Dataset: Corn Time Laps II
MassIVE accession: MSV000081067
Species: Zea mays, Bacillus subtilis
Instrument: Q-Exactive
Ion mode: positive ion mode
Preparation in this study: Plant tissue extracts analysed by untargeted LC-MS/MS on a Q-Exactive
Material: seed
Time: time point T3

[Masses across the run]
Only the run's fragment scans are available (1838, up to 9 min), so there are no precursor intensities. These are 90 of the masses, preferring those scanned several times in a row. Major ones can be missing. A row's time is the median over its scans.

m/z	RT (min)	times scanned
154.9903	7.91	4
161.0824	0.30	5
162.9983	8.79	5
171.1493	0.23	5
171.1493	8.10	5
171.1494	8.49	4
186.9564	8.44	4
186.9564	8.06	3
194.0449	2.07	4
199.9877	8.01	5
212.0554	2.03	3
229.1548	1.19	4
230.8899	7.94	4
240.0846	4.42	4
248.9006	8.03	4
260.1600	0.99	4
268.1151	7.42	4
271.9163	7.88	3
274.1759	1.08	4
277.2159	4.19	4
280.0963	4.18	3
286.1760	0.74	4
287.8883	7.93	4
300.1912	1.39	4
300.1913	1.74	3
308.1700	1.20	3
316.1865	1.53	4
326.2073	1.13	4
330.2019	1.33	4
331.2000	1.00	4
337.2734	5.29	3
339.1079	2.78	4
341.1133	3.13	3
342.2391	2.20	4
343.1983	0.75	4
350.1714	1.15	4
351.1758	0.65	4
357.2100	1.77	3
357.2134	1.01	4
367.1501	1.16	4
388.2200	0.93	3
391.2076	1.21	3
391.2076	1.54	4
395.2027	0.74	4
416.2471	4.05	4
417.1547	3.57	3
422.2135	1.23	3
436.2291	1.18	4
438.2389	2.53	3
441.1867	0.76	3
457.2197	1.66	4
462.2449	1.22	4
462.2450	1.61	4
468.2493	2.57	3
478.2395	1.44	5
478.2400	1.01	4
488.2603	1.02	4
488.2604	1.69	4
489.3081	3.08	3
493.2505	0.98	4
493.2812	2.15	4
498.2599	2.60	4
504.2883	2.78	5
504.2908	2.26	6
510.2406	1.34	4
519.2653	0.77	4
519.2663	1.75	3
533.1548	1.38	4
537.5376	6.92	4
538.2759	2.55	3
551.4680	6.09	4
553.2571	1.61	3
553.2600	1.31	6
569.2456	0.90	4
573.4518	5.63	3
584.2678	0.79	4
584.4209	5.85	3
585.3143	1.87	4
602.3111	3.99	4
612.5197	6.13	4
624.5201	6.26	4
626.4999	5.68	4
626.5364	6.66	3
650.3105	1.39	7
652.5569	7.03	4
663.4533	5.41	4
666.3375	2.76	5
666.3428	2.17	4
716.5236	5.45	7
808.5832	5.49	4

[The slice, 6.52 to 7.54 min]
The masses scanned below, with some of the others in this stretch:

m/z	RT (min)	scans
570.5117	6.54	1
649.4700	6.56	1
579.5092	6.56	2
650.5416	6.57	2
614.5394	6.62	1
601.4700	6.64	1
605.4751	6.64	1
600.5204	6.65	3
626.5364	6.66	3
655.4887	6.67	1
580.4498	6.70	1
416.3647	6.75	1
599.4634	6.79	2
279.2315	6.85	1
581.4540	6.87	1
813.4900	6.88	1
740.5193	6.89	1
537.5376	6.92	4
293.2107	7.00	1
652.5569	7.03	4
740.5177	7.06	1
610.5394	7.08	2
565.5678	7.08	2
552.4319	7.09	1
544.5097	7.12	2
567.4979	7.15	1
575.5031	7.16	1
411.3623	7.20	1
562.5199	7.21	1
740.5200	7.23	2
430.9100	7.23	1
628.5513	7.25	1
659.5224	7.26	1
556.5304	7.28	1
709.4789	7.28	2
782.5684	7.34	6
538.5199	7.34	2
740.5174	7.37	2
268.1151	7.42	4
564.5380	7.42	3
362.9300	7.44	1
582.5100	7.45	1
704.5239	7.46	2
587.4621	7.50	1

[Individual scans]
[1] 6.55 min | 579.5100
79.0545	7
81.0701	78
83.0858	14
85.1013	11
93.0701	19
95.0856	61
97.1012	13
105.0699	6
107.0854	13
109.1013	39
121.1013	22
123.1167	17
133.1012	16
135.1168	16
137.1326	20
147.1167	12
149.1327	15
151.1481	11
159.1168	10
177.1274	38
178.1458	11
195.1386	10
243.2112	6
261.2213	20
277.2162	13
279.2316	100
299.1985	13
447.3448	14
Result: Ranked ion formulas (unconfirmed): C35H67N2O4+ 0.55; C40H67O2+ 0.10. Assuming C35H67N2O4+: assigned ions: 299.1985 C15H27N2O4+, 279.2316 C18H31O2+, 277.2162 C18H29O2+, 261.2213 C18H29O+, 243.2112 C18H27+, 195.1386 C12H19O2+, 177.1274 C12H17O+, 159.1168 C12H15+, 151.1481 C11H19+, 149.1327 C11H17+, 147.1167 C11H15+, 137.1326 C10H17+, 135.1168 C10H15+, 133.1012 C10H13+, 123.1167 C9H15+, 121.1013 C9H13+, 109.1013 C8H13+, 107.0854 C8H11+, 105.0699 C8H9+, 97.1012 C7H13+, 95.0856 C7H11+, 93.0701 C7H9+, 85.1013 C6H13+, 83.0858 C6H11+, 81.0701 C6H9+, 79.0545 C6H7+.

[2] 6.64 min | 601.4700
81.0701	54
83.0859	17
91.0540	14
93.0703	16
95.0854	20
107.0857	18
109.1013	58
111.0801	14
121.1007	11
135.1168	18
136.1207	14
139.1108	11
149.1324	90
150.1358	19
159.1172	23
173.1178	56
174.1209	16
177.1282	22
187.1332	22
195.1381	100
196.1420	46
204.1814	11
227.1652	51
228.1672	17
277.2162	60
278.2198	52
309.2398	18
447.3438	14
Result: Fragments with one fitting formula: 173.1178 C9H17O3+, 159.1172 C12H15+, 149.1324 C11H17+, 135.1168 C10H15+, 121.1007 C9H13+, 109.1013 C8H13+, 107.0857 C8H11+, 95.0854 C7H11+, 93.0703 C7H9+, 91.0540 C7H7+, 83.0859 C6H11+, 81.0701 C6H9+.

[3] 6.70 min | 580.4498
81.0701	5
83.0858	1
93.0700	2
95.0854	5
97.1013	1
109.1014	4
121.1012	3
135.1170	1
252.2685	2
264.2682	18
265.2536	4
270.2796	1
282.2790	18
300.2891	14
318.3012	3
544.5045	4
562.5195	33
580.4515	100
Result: Fragments with one fitting formula: 121.1012 C9H13+, 109.1014 C8H13+, 95.0854 C7H11+, 93.0700 C7H9+, 81.0701 C6H9+.

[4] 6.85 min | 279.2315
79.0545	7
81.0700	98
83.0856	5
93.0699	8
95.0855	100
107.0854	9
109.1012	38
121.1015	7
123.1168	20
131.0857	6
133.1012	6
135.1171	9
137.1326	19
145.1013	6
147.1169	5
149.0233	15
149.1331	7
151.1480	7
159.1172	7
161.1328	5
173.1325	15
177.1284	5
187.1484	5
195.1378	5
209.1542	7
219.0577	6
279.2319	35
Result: [M+H]+ of FA 18:3, C18H30O2; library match, given at the level the spectrum supports. Double-bond position and branching are not determined. Belongs to fatty acid.
Assigned peaks: m/z 279.2319 C18H31O2+ (precursor) | m/z 209.1542 C13H21O2+ (C5H10 lost) | m/z 195.1378 C12H19O2+ (C6H12 lost) | m/z 177.1284 C12H17O+ | m/z 161.1328 C12H17+ | m/z 151.1480 C11H19+ | m/z 149.1331 C11H17+ | m/z 147.1169 C11H15+ | m/z 145.1013 C11H13+ | m/z 137.1326 C10H17+ | m/z 135.1171 C10H15+ | m/z 133.1012 C10H13+ | m/z 131.0857 C10H11+ | m/z 123.1168 C9H15+ | m/z 121.1015 C9H13+ | m/z 109.1012 C8H13+ | m/z 107.0854 C8H11+ | m/z 95.0855 C7H11+ | m/z 93.0699 C7H9+ | m/z 83.0856 C6H11+ | m/z 81.0700 C6H9+ | m/z 79.0545 C6H7+

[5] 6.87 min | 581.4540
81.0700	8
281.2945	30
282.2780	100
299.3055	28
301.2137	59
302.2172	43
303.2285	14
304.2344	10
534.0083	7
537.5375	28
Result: Best ion formula, uncertain: C36H62NaO4+. Some main peaks are unassigned, so the spectrum may be mixed.

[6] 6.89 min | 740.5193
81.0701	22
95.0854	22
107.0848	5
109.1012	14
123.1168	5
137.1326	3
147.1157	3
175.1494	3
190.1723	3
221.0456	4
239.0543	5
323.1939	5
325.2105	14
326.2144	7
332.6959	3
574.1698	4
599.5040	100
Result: phosphatidylethanolamine; PE 36:4; C41H74NO8P; [M+H]+. Sum composition; the individual chains are not resolved.
Assigned peaks: m/z 599.5040 C39H67O4+ | m/z 123.1168 C9H15+ | m/z 109.1012 C8H13+ | m/z 107.0848 C8H11+ | m/z 95.0854 C7H11+ | m/z 81.0701 C6H9+

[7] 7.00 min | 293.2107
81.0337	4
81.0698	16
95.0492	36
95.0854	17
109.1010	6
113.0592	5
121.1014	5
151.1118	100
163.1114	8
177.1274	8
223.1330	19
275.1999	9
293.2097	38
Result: Ion formula C18H29O3+; adduct and structure open. (p = 1.00).
Assigned peaks: m/z 293.2097 C18H29O3+ (precursor) | m/z 275.1999 C18H27O2+ (H2O lost) | m/z 223.1330 C13H19O3+ (C5H10 lost) | m/z 177.1274 C12H17O+ | m/z 163.1114 C11H15O+ | m/z 151.1118 C10H15O+ | m/z 121.1014 C9H13+ | m/z 113.0592 C6H9O2+ | m/z 109.1010 C8H13+ | m/z 95.0854 C7H11+ | m/z 95.0492 C6H7O+ | m/z 81.0698 C6H9+

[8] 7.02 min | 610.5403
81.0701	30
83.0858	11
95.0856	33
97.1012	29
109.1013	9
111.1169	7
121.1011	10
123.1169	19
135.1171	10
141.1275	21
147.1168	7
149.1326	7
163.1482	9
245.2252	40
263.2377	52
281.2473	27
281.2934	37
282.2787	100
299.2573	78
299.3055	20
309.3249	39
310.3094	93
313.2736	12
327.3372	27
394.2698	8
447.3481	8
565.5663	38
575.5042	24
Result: Ion formula C37H72NO5+; adduct and structure open. (p = 0.95).
Assigned peaks: m/z 575.5042 C37H67O4+ (H2O + NH3 lost) | m/z 313.2736 C19H37O3+ | m/z 310.3094 C20H40NO+ | m/z 299.2573 C18H35O3+ | m/z 282.2787 C18H36NO+ | m/z 281.2473 C18H33O2+ | m/z 263.2377 C18H31O+ | m/z 245.2252 C18H29+ | m/z 163.1482 C12H19+ | m/z 149.1326 C11H17+ | m/z 147.1168 C11H15+ | m/z 141.1275 C9H17O+ | m/z 135.1171 C10H15+ | m/z 123.1169 C9H15+ | m/z 121.1011 C9H13+ | m/z 111.1169 C8H15+ | m/z 109.1013 C8H13+ | m/z 97.1012 C7H13+ | m/z 95.0856 C7H11+ | m/z 83.0858 C6H11+ | m/z 81.0701 C6H9+

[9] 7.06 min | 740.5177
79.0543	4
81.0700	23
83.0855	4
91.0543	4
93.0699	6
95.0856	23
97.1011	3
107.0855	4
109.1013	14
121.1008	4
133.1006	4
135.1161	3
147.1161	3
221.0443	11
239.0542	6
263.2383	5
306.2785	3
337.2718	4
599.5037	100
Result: Ion formula C41H75NO8P+; adduct and structure open. (p = 1.00). Class: Glycerophospholipids.
Assigned peaks: m/z 599.5037 C39H67O4+ | m/z 337.2718 C21H37O3+ | m/z 263.2383 C18H31O+ | m/z 221.0443 C11H9O5+ | m/z 121.1008 C9H13+ | m/z 109.1013 C8H13+ | m/z 107.0855 C8H11+ | m/z 95.0856 C7H11+ | m/z 93.0699 C7H9+ | m/z 91.0543 C7H7+ | m/z 83.0855 C6H11+ | m/z 81.0700 C6H9+

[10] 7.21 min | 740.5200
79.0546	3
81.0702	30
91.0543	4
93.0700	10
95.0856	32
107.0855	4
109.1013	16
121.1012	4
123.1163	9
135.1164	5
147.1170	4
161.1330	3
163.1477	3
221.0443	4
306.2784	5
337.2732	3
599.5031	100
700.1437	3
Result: Lipid: PE 36:4 (C41H74NO8P, [M+H]+).
Assigned peaks: m/z 599.5031 C39H67O4+ | m/z 306.2784 C20H36NO+ | m/z 221.0443 C11H9O5+ | m/z 147.1170 C11H15+ | m/z 135.1164 C10H15+ | m/z 123.1163 C9H15+ | m/z 121.1012 C9H13+ | m/z 109.1013 C8H13+ | m/z 107.0855 C8H11+ | m/z 95.0856 C7H11+ | m/z 93.0700 C7H9+ | m/z 91.0543 C7H7+ | m/z 81.0702 C6H9+

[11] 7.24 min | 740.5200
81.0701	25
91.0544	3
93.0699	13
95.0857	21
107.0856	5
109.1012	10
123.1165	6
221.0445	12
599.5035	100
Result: [M+H]+ of PE 36:4, C41H74NO8P (rule-based lipid annotation).
Assigned peaks: m/z 599.5035 C39H67O4+ | m/z 221.0445 C11H9O5+ | m/z 123.1165 C9H15+ | m/z 109.1012 C8H13+ | m/z 107.0856 C8H11+ | m/z 95.0857 C7H11+ | m/z 93.0699 C7H9+ | m/z 81.0701 C6H9+

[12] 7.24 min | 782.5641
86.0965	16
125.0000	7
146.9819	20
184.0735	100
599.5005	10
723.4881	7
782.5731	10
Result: Ion formula C42H82NNaO8P+; adduct and structure open. (p = 0.97). Class: Glycerophospholipids.
Assigned peaks: m/z 782.5731 C42H82NNaO8P+ (precursor) | m/z 146.9819 C2H5NaO4P+ | m/z 86.0965 C5H12N+

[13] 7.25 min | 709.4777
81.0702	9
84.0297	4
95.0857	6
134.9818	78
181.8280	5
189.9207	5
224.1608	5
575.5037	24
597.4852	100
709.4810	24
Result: Likely formula C38H71O8P ([M+Na]+, ion C38H71NaO8P+). (p = 0.97).
Assigned peaks: m/z 709.4810 C38H71NaO8P+ (precursor) | m/z 134.9818 CH5NaO4P+ | m/z 95.0857 C7H11+ | m/z 81.0702 C6H9+

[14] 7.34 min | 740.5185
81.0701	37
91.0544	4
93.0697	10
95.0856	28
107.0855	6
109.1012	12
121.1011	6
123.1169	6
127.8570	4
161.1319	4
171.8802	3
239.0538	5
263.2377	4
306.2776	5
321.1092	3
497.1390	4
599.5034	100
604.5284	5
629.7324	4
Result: Lipid: PE 36:4 (C41H74NO8P, [M+H]+). Only the total of carbons and double bonds is known.
Assigned peaks: m/z 604.5284 C38H70NO4+ | m/z 599.5034 C39H67O4+ | m/z 306.2776 C20H36NO+ | m/z 123.1169 C9H15+ | m/z 121.1011 C9H13+ | m/z 109.1012 C8H13+ | m/z 107.0855 C8H11+ | m/z 95.0856 C7H11+ | m/z 93.0697 C7H9+ | m/z 91.0544 C7H7+ | m/z 81.0701 C6H9+

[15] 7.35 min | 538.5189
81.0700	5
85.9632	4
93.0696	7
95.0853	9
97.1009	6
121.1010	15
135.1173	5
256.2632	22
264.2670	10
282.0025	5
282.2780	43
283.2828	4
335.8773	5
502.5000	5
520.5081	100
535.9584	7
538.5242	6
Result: Lipid Cer 34:1;O2 (C34H67NO3, [M+H]+); chains and positions are not fixed. (p = 0.92).
Assigned peaks: m/z 538.5242 C34H68NO3+ (precursor) | m/z 520.5081 C34H66NO2+ (H2O lost) | m/z 502.5000 C34H64NO+ (2 H2O lost) | m/z 282.2780 C18H36NO+ | m/z 264.2670 C18H34N+ | m/z 256.2632 C16H34NO+ | m/z 135.1173 C10H15+ | m/z 121.1010 C9H13+ | m/z 97.1009 C7H13+ | m/z 95.0853 C7H11+ | m/z 93.0696 C7H9+ | m/z 81.0700 C6H9+

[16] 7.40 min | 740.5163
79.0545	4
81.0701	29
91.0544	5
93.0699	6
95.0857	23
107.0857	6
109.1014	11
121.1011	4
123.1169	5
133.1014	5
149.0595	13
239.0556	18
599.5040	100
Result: Ion formula C41H75NO8P+; adduct and structure open. (p = 1.00). Class: Glycerophospholipids.
Assigned peaks: m/z 599.5040 C39H67O4+ | m/z 149.0595 C9H9O2+ | m/z 133.1014 C10H13+ | m/z 123.1169 C9H15+ | m/z 109.1014 C8H13+ | m/z 107.0857 C8H11+ | m/z 95.0857 C7H11+ | m/z 93.0699 C7H9+ | m/z 91.0544 C7H7+ | m/z 81.0701 C6H9+

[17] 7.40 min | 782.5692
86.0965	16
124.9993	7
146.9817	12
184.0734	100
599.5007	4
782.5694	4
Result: Ion formula C42H82NNaO8P+; adduct and structure open. (p = 0.95). Class: Glycerophospholipids.
Assigned peaks: m/z 782.5694 C42H82NNaO8P+ (precursor) | m/z 146.9817 C2H5NaO4P+ | m/z 86.0965 C5H12N+

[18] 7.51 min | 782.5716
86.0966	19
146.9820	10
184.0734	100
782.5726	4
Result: Ion formula C42H82NNaO8P+; adduct and structure open. (p = 0.95).
Assigned peaks: m/z 782.5726 C42H82NNaO8P+ (precursor) | m/z 146.9820 C2H5NaO4P+ | m/z 86.0966 C5H12N+

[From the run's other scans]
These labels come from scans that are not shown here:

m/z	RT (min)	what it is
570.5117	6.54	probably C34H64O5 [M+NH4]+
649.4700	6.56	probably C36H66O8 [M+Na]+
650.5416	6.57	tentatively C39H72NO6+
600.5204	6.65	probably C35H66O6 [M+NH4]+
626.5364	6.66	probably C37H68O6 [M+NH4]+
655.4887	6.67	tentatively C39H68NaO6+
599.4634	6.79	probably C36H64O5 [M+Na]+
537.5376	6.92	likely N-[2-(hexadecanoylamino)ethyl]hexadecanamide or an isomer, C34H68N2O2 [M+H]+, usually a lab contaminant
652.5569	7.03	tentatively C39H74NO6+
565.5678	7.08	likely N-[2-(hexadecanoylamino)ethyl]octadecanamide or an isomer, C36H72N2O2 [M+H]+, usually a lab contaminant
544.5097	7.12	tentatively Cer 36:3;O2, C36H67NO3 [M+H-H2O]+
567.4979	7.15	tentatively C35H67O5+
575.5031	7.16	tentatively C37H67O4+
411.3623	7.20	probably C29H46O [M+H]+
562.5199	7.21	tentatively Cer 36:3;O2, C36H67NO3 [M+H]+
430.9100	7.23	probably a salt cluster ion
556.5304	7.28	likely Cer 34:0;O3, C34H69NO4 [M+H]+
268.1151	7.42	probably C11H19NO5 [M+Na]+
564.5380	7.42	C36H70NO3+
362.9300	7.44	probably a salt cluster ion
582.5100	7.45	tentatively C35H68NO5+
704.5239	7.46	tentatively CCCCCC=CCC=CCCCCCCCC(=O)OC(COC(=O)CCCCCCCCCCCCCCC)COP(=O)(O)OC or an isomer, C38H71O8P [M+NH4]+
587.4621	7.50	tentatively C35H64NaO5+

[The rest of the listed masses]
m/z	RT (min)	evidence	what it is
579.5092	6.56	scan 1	unlabelled
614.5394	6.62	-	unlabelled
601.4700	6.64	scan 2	unlabelled
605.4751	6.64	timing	probably [M+Na]+ of the molecule that gives 600.5204 (C35H66O6)
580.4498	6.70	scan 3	unlabelled
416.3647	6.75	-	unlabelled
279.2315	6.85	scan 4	putatively FA 18:3, C18H30O2 [M+H]+
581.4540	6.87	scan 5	tentatively C36H62NaO4+ (the spectrum may be mixed)
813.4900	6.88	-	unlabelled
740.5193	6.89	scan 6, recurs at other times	PE 36:4, C41H74NO8P [M+H]+ (perhaps background, or a peak's tail)
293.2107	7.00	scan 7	C18H29O3+
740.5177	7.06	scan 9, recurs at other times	C41H75NO8P+ (perhaps background, or a peak's tail)
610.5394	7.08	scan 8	C37H72NO5+
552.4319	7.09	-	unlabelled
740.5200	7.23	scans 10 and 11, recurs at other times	PE 36:4, C41H74NO8P [M+H]+ (perhaps background, or a peak's tail)
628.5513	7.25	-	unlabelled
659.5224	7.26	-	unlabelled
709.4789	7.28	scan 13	probably C38H71O8P [M+Na]+
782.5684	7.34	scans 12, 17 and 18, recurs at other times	C42H82NNaO8P+ (perhaps background, or a peak's tail)
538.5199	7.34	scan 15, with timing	Cer 34:1;O2, C34H67NO3 [M+H]+, though it may just be [M+H-H2O]+ of the molecule that gives 556.5304 (likely Cer 34:0;O3)
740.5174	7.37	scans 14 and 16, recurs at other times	PE 36:4, C41H74NO8P [M+H]+ (perhaps background, or a peak's tail)

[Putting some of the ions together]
- At 6.65 min, 2 masses probably come from one molecule, C35H66O6: 600.5204 [M+NH4]+ and 605.4751 [M+Na]+.